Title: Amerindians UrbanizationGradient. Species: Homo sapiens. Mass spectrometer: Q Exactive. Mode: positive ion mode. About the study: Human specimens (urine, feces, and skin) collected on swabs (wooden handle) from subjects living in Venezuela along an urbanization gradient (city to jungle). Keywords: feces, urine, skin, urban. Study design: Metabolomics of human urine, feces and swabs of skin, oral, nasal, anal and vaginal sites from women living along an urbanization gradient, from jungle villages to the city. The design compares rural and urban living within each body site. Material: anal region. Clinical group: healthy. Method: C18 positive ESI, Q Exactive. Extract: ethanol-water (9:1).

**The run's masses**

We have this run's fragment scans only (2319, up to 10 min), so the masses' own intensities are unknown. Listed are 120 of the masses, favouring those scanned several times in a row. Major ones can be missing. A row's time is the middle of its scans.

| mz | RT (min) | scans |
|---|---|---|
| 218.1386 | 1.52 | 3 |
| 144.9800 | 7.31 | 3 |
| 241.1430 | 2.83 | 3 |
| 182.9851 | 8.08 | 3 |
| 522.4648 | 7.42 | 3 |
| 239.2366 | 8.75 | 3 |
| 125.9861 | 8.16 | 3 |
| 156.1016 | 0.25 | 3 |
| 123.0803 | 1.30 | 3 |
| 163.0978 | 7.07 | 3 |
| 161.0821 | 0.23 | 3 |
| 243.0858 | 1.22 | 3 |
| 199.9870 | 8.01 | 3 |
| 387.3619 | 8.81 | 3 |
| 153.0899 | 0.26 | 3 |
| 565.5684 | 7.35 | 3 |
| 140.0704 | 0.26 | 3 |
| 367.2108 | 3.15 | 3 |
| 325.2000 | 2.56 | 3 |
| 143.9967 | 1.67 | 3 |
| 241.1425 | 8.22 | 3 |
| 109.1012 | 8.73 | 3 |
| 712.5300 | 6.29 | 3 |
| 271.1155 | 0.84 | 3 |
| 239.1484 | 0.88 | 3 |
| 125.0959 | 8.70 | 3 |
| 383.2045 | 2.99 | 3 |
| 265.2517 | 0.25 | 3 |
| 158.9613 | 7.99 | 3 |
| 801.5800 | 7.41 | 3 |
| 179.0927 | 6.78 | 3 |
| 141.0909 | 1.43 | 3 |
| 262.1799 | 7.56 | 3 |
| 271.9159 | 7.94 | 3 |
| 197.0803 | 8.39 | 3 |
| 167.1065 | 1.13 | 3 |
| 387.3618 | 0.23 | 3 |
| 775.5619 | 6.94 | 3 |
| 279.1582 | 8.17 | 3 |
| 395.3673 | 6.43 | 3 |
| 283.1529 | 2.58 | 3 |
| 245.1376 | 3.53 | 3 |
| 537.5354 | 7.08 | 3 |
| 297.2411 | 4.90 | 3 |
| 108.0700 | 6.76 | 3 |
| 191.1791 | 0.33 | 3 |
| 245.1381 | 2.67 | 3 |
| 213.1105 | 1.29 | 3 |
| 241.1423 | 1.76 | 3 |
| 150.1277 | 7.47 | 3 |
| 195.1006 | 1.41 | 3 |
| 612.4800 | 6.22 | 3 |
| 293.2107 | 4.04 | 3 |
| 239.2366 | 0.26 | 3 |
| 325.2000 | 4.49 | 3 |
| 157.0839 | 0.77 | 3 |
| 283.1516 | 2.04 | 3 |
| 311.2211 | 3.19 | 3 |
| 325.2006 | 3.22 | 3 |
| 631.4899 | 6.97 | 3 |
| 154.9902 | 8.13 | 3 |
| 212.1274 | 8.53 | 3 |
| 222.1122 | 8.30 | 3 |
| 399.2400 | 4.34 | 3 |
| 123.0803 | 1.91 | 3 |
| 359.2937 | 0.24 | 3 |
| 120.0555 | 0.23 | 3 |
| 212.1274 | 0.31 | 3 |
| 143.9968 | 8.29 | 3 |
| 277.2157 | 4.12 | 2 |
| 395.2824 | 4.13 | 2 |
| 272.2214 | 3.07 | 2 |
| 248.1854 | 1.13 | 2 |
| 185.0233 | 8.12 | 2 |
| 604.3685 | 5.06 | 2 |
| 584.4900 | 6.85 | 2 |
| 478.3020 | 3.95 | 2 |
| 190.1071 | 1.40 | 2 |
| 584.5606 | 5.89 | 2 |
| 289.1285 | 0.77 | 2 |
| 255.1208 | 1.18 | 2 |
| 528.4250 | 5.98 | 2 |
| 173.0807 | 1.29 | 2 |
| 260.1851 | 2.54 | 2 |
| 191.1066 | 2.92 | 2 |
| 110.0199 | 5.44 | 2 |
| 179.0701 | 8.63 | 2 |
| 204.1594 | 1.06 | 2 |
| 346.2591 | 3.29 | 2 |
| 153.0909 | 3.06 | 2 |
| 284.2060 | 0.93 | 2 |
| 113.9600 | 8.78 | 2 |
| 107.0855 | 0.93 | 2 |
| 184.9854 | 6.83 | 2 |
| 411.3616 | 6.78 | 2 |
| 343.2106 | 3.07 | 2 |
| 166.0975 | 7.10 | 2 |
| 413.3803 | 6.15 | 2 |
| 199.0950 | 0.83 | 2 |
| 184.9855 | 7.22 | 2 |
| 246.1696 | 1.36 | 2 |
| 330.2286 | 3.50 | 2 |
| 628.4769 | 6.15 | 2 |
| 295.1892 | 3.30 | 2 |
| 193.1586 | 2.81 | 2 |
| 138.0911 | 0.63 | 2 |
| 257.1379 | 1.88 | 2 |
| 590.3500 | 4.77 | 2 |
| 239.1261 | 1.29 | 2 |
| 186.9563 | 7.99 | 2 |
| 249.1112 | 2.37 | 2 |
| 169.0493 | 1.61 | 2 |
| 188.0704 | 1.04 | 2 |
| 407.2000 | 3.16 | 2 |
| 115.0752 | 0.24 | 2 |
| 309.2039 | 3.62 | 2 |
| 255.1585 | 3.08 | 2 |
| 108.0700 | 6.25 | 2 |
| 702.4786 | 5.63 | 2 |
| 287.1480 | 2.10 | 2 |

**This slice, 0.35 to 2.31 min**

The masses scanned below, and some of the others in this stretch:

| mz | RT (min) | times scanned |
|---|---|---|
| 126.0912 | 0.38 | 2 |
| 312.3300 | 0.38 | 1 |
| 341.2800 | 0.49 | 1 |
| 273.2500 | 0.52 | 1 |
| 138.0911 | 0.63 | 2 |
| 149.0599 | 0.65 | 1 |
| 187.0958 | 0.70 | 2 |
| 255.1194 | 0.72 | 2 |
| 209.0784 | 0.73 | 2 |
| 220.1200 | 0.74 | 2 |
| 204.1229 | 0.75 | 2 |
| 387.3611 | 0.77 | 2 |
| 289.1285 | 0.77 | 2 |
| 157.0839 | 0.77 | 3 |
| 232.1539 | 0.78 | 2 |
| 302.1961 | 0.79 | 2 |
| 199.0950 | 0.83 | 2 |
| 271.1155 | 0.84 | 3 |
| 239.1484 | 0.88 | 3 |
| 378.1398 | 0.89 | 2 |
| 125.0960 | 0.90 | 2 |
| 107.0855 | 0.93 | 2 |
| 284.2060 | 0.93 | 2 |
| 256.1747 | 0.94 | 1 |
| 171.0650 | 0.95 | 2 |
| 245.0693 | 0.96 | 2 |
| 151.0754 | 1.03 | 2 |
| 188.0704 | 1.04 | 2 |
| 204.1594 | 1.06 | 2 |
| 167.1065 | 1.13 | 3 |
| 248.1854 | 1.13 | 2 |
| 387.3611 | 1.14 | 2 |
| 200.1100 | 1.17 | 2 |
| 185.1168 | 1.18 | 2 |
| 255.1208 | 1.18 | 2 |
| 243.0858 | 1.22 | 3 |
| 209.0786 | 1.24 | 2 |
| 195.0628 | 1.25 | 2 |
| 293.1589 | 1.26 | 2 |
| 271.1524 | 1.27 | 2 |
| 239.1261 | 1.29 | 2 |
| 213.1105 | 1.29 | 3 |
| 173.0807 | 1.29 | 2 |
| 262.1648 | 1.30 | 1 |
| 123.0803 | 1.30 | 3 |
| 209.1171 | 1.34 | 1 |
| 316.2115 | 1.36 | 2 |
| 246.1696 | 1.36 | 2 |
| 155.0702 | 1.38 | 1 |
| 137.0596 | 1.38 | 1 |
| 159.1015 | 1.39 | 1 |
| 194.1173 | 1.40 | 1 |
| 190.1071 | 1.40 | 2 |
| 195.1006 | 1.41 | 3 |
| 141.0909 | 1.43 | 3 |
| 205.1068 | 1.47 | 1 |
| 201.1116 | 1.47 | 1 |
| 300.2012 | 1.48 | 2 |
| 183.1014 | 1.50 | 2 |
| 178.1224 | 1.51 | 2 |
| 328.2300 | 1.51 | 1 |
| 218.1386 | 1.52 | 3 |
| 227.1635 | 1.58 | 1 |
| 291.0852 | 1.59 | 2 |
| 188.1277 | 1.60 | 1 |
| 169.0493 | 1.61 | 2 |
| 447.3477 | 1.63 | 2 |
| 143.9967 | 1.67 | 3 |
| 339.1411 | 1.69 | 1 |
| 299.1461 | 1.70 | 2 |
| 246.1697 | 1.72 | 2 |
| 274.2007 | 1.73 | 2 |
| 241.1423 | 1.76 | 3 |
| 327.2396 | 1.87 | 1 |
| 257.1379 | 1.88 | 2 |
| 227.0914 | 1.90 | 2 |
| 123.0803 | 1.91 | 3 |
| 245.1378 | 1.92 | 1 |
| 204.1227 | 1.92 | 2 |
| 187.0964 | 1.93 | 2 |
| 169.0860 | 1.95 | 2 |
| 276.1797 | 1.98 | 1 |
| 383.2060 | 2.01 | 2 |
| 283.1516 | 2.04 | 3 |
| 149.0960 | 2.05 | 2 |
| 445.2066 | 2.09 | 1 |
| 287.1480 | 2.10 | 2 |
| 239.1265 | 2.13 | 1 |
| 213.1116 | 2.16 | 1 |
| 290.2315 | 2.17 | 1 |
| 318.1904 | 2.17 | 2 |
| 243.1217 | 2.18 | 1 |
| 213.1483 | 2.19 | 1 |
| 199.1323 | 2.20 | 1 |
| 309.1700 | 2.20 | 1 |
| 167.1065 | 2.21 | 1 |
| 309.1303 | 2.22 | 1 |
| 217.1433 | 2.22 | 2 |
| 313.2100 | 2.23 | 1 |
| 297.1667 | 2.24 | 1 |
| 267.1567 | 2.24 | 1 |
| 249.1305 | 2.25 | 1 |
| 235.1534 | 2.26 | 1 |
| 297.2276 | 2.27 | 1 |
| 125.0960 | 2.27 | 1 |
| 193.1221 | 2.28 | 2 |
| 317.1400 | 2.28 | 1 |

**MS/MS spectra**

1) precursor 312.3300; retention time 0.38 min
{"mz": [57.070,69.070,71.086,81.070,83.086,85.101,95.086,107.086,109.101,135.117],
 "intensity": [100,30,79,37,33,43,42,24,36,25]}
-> By mass alone: 95.086 C7H11+, 85.101 C6H13+, 81.070 C6H9+, 71.086 C5H11+, 57.070 C4H9+. Formula: undetermined. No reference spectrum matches.

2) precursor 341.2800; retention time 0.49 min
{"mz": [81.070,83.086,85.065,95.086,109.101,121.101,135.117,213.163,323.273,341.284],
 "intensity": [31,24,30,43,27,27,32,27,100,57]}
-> By mass alone: 135.117 C10H15+, 109.101 C8H13+, 95.086 C7H11+, 83.086 C6H11+, 81.070 C6H9+. Formula: undetermined. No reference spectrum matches.

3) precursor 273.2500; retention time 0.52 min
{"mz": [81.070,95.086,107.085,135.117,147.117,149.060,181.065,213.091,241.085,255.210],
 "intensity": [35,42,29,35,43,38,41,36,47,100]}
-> Formula: undetermined. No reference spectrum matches.

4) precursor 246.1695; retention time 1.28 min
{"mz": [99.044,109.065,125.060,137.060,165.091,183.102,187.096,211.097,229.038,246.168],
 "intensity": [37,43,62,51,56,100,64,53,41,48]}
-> Ion formula C12H24NO4+; adduct and structure open. Confidence 0.96.

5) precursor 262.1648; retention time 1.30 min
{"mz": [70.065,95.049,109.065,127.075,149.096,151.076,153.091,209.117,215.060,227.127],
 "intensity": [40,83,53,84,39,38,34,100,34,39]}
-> Ion formula C12H24NO5+; adduct and structure open. Confidence 0.99.

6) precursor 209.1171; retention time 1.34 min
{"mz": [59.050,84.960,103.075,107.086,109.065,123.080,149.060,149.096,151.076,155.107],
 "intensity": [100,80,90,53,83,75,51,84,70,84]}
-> Ion formula C12H17O3+; adduct and structure open. Confidence 1.00.

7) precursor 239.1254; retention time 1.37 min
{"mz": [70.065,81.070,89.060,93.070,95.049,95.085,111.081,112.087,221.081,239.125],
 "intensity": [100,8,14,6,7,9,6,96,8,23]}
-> By mass alone: 95.085 C7H11+, 89.060 C4H9O2+, 81.070 C6H9+, 70.065 C4H8N+. Formula: undetermined. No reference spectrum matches.

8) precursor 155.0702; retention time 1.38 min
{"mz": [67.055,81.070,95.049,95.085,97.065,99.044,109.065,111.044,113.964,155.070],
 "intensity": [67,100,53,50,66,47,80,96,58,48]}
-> Fragments: 111.044 C6H7O2+, 109.065 C7H9O+, 97.065 C6H9O+, 95.049 C6H7O+, 81.070 C6H9+, 67.055 C5H7+. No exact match. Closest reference: 2-(hydroxymethyl)benzoic acid, O=C(O)c1ccccc1CO ([M+H]+ 153.0546), shifted by +2.0157 (+H2). Ion C8H11O3+, neutral C8H10O3. The formula is firmer than the structure.

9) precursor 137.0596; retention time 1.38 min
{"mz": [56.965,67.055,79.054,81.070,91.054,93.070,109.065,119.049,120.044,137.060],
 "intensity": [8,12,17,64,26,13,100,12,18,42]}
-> Appears at about the same time as scan 8, and the two masses fit one molecule, C8H10O3, as [M+H]+ there and [M+H-H2O]+ here. The ion is then C8H9O2+.

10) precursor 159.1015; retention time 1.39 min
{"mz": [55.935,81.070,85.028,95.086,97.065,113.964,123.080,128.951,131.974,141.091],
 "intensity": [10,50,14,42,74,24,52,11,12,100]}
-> Likely formula C8H14O3 ([M+H]+, ion C8H15O3+). Confidence 0.99.

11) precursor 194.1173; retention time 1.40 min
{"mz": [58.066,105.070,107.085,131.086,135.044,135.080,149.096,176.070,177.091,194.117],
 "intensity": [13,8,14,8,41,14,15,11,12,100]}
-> Assigned ions: 177.091 C11H13O2+, 149.096 C10H13O+, 135.080 C9H11O+, 135.044 C8H7O2+, 107.085 C8H11+, 105.070 C8H9+. Ion formula C11H16NO2+; adduct and structure open. Confidence 1.00.

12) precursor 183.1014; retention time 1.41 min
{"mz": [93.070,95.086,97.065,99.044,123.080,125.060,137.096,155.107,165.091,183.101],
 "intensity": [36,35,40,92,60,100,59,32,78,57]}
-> Fragments: 125.060 C7H9O2+, 99.044 C5H7O2+. Ion formula C10H15O3+; adduct and structure open. Confidence 1.00.

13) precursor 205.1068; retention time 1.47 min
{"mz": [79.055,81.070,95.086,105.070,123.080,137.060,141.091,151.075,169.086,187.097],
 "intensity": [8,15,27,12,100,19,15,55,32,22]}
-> Fragments: 187.097 C9H15O4+, 169.086 C9H13O3+, 151.075 C9H11O2+, 95.086 C7H11+. Likely formula C9H16O5 ([M+H]+, ion C9H17O5+). Confidence 0.96.

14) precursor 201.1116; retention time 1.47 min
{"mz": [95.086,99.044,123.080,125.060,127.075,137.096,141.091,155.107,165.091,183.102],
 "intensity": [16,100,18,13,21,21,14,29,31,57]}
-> Assigned product ions: 183.102 C10H15O3+, 165.091 C10H13O2+, 155.107 C9H15O2+, 99.044 C5H7O2+. Likely formula C10H16O4 ([M+H]+, ion C10H17O4+). Confidence 0.91.
Candidates for C10H16O4 [M+H]+, with the chance of each: 6,9-dioxo-decanoic acid, CC(=O)CCC(=O)CCCCC(=O)O, p=0.31; none of these, p=0.69

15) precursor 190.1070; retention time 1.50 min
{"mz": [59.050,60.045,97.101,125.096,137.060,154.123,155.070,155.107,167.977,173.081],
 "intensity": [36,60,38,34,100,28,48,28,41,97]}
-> Ion formula C8H16NO4+; adduct and structure open. Confidence 0.99.

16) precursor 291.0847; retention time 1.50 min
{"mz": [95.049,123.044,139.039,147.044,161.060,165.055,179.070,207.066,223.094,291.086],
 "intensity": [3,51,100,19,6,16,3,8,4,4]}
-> [M+H]+ of epicatechin (C15H14O6); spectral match. Oc1cc(O)c2c(c1)OC(c1ccc(O)c(O)c1)C(O)C2 Could also be 3`,4,4`,5,7-Pentahydroxyflavan (Oc1cc(O)c2c(c1)OC(c1ccc(O)c(O)c1)CC2O).

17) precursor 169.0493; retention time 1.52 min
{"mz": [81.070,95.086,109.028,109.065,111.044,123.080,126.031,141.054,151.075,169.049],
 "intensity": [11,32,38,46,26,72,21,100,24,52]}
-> Likely formula C8H8O4 ([M+H]+, ion C8H9O4+). Confidence 0.96.
Candidates for C8H8O4 [M+H]+, with the chance of each: 2,6-Dimethoxyquinone, COC1=CC(=O)C=C(OC)C1=O, p=0.18; 2,5-Dimethoxy-1,4-benzoquinone, COC1=CC(=O)C(OC)=CC1=O, p=0.14; 4,5-dimethoxycyclohexa-3,5-diene-1,2-dione, COC1=CC(=O)C(=O)C=C1OC, p=0.05; 3,5-dimethoxycyclohexa-3,5-diene-1,2-dione, COC1=CC(=O)C(=O)C(OC)=C1, p=0.04; none of these, p=0.59

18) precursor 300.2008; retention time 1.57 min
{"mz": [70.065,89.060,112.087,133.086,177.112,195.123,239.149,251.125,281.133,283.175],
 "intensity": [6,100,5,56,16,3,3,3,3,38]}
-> Assigned ions: 283.175 C12H27O7+, 89.060 C4H9O2+. [M+NH4]+ of C12H26O7: Hexaethylene glycol, OCCOCCOCCOCCOCCOCCO. Confidence 0.92. Likely class: Organooxygen compounds.
Candidates for C12H26O7 [M+NH4]+, with the chance of each: Hexaethylene glycol, OCCOCCOCCOCCOCCOCCO, p=0.92; none of these, p=0.08

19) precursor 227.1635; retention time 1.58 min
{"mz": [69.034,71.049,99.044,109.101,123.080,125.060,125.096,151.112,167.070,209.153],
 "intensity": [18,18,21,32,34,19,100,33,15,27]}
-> Precursor ion composition C13H23O3+; no structure assigned.

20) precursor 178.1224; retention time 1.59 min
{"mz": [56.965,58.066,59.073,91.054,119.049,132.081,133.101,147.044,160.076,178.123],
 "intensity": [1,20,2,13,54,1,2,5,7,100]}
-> Ion formula C11H16NO+; adduct and structure open. Confidence 1.00.
Candidates for C11H16NO [M]+, with the chance of each: (2-formylphenyl)methyl-trimethylazanium, C[N+](C)(C)Cc1ccccc1C=O, p=0.16; trimethyl(phenacyl)azanium, C[N+](C)(C)CC(=O)c1ccccc1, p=0.09; (3-formylphenyl)methyl-trimethylazanium, C[N+](C)(C)Cc1cccc(C=O)c1, p=0.06; none of these, p=0.69

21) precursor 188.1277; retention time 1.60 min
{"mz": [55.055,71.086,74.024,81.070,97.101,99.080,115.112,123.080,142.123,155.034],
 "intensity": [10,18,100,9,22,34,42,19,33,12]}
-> Peaks explained: 142.123 C8H16NO+, 115.112 C7H15O+, 99.080 C6H11O+, 97.101 C7H13+, 74.024 C2H4NO2+, 71.086 C5H11+. Likely formula C9H17NO3 ([M+H]+, ion C9H18NO3+). Confidence 0.99.
Candidates for C9H17NO3 [M+H]+, with the chance of each: 2-amino-4-oxononanoic acid, CCCCCC(=O)CC(N)C(=O)O, p=0.40; none of these, p=0.60

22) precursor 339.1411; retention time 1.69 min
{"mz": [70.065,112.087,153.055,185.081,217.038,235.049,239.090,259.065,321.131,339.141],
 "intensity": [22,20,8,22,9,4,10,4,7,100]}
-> Precursor loses H2O to 321.131. By mass alone: 70.065 C4H8N+. Formula: undetermined. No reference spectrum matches.

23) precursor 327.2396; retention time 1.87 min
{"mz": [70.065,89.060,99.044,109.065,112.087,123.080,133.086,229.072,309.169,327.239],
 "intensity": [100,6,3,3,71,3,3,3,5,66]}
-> By mass alone: 89.060 C4H9O2+, 70.065 C4H8N+. Formula: undetermined. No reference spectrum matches.

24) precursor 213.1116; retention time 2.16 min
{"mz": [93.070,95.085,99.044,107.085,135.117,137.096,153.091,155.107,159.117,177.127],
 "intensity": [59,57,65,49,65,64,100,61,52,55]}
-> Precursor loses C2H4O2 to 153.091. Likely formula C11H16O4 ([M+H]+, ion C11H17O4+). This scan alone may not settle the call. Confidence 0.89.

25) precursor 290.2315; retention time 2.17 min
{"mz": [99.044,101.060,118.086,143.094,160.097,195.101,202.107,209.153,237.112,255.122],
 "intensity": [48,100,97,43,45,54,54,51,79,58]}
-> Best ion formula, uncertain: C15H32NO4+. This scan alone may not settle the call. Confidence 0.71.

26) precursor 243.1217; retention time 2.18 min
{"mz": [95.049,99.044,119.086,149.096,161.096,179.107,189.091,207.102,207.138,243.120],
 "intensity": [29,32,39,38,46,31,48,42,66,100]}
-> Precursor loses 2 H2O to 207.102, 3 H2O to 189.091, CH2O2 + H2O to 179.107. By mass alone: 119.086 C9H11+. Formula: undetermined. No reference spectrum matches.

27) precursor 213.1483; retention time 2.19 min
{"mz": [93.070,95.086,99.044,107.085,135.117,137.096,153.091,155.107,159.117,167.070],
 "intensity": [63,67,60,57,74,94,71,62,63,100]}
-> Precursor loses 3 H2O to 159.117. Likely formula C12H20O3 ([M+H]+, ion C12H21O3+). Confidence 0.98.

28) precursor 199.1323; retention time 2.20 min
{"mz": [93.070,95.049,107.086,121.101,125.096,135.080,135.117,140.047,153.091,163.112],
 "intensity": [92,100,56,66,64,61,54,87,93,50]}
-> Precursor loses 2 H2O to 163.112, C2H6O to 153.091, CH2O2 + H2O to 135.117. Likely formula C11H18O3 ([M+H]+, ion C11H19O3+). Confidence 0.81.

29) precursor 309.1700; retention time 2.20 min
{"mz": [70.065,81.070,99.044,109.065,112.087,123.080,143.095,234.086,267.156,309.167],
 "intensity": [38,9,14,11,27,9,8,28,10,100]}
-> By mass alone: 81.070 C6H9+, 70.065 C4H8N+. Formula: undetermined. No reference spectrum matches.

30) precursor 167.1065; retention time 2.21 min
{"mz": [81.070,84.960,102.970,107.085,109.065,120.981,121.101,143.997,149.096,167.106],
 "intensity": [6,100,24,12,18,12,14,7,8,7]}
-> Precursor loses C2H4O2 to 107.085. Likely formula C10H14O2 ([M+H]+, ion C10H15O2+). Much of the strong signal is not assigned to this ion.

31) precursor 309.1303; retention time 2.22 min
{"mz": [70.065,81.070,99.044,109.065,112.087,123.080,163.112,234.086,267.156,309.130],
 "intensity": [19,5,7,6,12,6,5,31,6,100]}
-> By mass alone: 163.112 C11H15O+, 81.070 C6H9+, 70.065 C4H8N+. Formula: undetermined. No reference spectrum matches.

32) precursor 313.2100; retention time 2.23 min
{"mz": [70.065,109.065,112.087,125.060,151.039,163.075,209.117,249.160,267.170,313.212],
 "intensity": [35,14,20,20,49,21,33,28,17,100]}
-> Fragment formulas: 249.160 C14H21N2O2+, 209.117 C12H17O3+, 151.039 C8H7O3+, 70.065 C4H8N+. Best ion formula, uncertain: C16H29N2O4+. Confidence 0.72.

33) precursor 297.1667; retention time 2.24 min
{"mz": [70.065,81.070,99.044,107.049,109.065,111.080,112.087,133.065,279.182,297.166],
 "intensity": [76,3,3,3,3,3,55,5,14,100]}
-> By mass alone: 70.065 C4H8N+. Formula: undetermined. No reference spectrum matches.

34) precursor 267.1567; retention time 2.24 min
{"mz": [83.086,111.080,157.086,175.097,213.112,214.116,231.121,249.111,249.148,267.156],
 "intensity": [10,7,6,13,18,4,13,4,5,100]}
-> Likely formula C13H24O4 ([M+Na]+, ion C13H24NaO4+). Confidence 0.81.

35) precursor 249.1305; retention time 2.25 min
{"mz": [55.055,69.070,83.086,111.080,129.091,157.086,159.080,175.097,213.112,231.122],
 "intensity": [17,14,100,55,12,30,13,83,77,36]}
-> By mass alone: 83.086 C6H11+, 69.070 C5H9+, 55.055 C4H7+. Formula: undetermined. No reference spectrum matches.

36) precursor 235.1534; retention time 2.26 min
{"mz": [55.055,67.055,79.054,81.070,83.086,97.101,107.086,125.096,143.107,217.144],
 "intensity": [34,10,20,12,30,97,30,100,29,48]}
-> Precursor loses H2O to 217.144. Assigned ions: 217.144 C11H21O4+, 143.107 C8H15O2+, 107.086 C8H11+, 97.101 C7H13+, 83.086 C6H11+, 55.055 C4H7+. Tentatively the lipid MG 8:0;O (C11H22O5, [M+H]+). Confidence 0.77.

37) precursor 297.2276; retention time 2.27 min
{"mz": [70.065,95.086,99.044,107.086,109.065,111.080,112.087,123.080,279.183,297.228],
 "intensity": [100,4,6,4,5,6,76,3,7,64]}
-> By mass alone: 70.065 C4H8N+. Ranked ion formulas (unconfirmed): C15H29N4O2+ 0.20. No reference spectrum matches.

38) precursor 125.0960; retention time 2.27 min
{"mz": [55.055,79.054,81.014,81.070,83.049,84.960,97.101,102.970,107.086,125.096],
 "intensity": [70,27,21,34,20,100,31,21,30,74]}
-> Precursor loses H2O to 107.086, CO to 97.101, C3H6 to 83.049, C2H6O to 79.054. Ion formula C8H13O+; adduct and structure open. May be an in-source fragment. Confidence 1.00.

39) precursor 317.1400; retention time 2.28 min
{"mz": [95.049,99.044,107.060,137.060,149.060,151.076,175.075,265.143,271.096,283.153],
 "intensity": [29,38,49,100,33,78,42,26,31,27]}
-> Precursor loses H2S to 283.153. By mass alone: 107.060 C6H7N2+. Formula: undetermined. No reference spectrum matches.

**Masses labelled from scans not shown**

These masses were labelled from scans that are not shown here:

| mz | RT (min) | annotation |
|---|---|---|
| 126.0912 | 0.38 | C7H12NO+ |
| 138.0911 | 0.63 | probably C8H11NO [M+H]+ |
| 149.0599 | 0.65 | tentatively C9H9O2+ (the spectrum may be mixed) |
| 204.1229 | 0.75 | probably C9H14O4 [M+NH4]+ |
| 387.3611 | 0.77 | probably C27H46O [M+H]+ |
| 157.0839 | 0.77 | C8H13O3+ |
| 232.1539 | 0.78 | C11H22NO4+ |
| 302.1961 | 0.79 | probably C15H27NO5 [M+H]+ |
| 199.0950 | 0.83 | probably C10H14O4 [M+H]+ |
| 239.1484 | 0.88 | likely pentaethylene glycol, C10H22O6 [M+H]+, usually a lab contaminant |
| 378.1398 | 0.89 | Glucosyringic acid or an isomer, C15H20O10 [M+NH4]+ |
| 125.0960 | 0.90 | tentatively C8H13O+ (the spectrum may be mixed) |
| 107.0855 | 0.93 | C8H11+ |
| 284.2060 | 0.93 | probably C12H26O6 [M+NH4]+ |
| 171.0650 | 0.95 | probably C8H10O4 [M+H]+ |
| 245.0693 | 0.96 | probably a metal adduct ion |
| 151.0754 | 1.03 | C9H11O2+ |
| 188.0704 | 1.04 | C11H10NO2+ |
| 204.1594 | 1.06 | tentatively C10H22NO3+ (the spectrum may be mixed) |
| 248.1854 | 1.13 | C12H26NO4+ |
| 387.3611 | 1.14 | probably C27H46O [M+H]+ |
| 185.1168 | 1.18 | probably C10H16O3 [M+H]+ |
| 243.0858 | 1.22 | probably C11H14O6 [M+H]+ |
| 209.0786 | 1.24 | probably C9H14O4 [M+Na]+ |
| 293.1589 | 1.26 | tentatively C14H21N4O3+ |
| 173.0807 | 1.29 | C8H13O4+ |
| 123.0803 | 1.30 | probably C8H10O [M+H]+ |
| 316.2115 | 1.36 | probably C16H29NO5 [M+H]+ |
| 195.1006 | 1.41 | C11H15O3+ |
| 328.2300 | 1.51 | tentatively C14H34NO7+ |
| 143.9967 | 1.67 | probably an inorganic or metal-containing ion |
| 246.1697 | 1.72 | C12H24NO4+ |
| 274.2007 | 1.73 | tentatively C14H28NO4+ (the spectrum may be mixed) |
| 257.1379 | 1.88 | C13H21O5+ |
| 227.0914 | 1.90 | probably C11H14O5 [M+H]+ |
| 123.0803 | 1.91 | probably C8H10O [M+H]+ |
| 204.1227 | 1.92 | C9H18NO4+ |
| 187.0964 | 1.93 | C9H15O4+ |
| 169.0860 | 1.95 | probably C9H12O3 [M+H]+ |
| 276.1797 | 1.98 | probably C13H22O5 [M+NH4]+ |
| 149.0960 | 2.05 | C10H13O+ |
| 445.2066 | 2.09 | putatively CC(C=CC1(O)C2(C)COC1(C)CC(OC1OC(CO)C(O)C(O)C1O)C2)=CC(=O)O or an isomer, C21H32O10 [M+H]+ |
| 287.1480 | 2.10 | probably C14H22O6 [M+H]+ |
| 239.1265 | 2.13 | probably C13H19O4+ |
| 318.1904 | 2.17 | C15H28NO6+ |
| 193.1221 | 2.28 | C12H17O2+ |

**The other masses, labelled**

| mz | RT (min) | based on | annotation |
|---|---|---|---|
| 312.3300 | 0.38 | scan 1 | not assigned |
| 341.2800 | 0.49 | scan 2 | not assigned |
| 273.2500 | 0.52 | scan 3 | not assigned |
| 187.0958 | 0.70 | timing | probably [M+H]+ of the molecule that gives 204.1229 (C9H14O4) |
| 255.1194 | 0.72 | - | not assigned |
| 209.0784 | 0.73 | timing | probably [M+Na]+ of the molecule that gives 204.1229 (C9H14O4) |
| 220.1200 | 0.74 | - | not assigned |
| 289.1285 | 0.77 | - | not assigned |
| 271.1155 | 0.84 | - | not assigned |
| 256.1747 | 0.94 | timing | probably [M+NH4]+ of the molecule that gives 239.1484 (likely pentaethylene glycol), usually a lab contaminant |
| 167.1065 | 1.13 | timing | probably [M+H-H2O]+ of the molecule that gives 185.1168 (C10H16O3) |
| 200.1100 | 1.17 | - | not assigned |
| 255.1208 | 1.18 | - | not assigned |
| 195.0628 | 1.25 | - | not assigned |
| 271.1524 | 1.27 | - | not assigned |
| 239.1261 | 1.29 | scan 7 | not assigned |
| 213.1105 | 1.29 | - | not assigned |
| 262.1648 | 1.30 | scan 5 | C12H24NO5+ |
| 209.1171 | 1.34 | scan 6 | C12H17O3+ |
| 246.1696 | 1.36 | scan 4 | C12H24NO4+ |
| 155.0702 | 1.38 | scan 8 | probably C8H10O3 [M+H]+ |
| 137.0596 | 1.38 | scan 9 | C8H9O2+ |
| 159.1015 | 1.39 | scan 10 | probably C8H14O3 [M+H]+ |
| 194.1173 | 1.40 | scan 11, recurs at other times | C11H16NO2+ (perhaps background, or a peak's tail) |
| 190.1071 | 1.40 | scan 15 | C8H16NO4+ |
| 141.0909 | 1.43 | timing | probably [M+H-H2O]+ of the molecule that gives 159.1015 (C8H14O3) |
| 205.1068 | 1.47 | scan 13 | probably C9H16O5 [M+H]+ |
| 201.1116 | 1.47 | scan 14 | probably C10H16O4 [M+H]+ |
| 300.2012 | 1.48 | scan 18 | Hexaethylene glycol, C12H26O7 [M+NH4]+, usually a lab contaminant |
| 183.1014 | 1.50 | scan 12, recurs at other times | C10H15O3+ (perhaps background, or a peak's tail) |
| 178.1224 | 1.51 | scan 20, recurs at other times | C11H16NO+ (perhaps background, or a peak's tail) |
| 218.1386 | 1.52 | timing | probably [M+NH4]+ of the molecule that gives 201.1116 (C10H16O4) |
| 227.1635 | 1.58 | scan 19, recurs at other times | C13H23O3+ (perhaps background, or a peak's tail) |
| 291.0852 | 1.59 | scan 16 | putatively epicatechin or an isomer, C15H14O6 [M+H]+ |
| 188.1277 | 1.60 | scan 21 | probably C9H17NO3 [M+H]+ |
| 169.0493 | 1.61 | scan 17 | probably C8H8O4 [M+H]+ |
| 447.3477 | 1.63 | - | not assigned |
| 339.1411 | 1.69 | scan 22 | not assigned |
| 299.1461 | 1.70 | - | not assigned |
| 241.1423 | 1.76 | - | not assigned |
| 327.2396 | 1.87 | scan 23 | not assigned |
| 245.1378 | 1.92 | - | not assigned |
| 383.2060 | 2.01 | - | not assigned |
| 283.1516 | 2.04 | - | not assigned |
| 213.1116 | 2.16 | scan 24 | probably C11H16O4 [M+H]+ |
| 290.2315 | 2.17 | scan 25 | tentatively C15H32NO4+ |
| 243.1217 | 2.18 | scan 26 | not assigned |
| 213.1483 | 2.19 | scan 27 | probably C12H20O3 [M+H]+ |
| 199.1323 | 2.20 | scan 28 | probably C11H18O3 [M+H]+ |
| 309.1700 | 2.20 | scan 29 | not assigned |
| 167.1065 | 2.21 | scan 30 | probably C10H14O2 [M+H]+ (the spectrum may be mixed) |
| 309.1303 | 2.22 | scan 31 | not assigned |
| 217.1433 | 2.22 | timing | probably [M+H-H2O]+ of the molecule that gives 235.1534 (tentatively MG 8:0;O) |
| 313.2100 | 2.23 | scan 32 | tentatively C16H29N2O4+ |
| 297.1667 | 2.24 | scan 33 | not assigned |
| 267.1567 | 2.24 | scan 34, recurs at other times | probably C13H24O4 [M+Na]+ (perhaps background, or a peak's tail) |
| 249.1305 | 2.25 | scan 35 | not assigned |
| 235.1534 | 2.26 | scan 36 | tentatively MG 8:0;O, C11H22O5 [M+H]+ |
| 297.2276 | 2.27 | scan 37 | not assigned |
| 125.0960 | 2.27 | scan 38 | C8H13O+ |
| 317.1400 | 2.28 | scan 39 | not assigned |

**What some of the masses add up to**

- At 0.75 min, 3 masses probably come from one molecule, C9H14O4: 204.1229 [M+NH4]+, 187.0958 [M+H]+ and 209.0784 [M+Na]+.
- At 0.88 min, 2 masses probably come from one molecule, likely pentaethylene glycol (C10H22O6), usually a lab contaminant: 239.1484 [M+H]+ and 256.1747 [M+NH4]+.
- At 1.18 min, 2 masses probably come from one molecule, C10H16O3: 185.1168 [M+H]+ and 167.1065 [M+H-H2O]+.
- At 1.39 min, 2 masses probably come from one molecule, C8H14O3: 159.1015 [M+H]+ and 141.0909 [M+H-H2O]+.
- At 1.47 min, 2 masses probably come from one molecule, C10H16O4: 201.1116 [M+H]+ and 218.1386 [M+NH4]+.
- At 2.26 min, 2 masses probably come from one molecule, tentatively MG 8:0;O (C11H22O5): 235.1534 [M+H]+ and 217.1433 [M+H-H2O]+.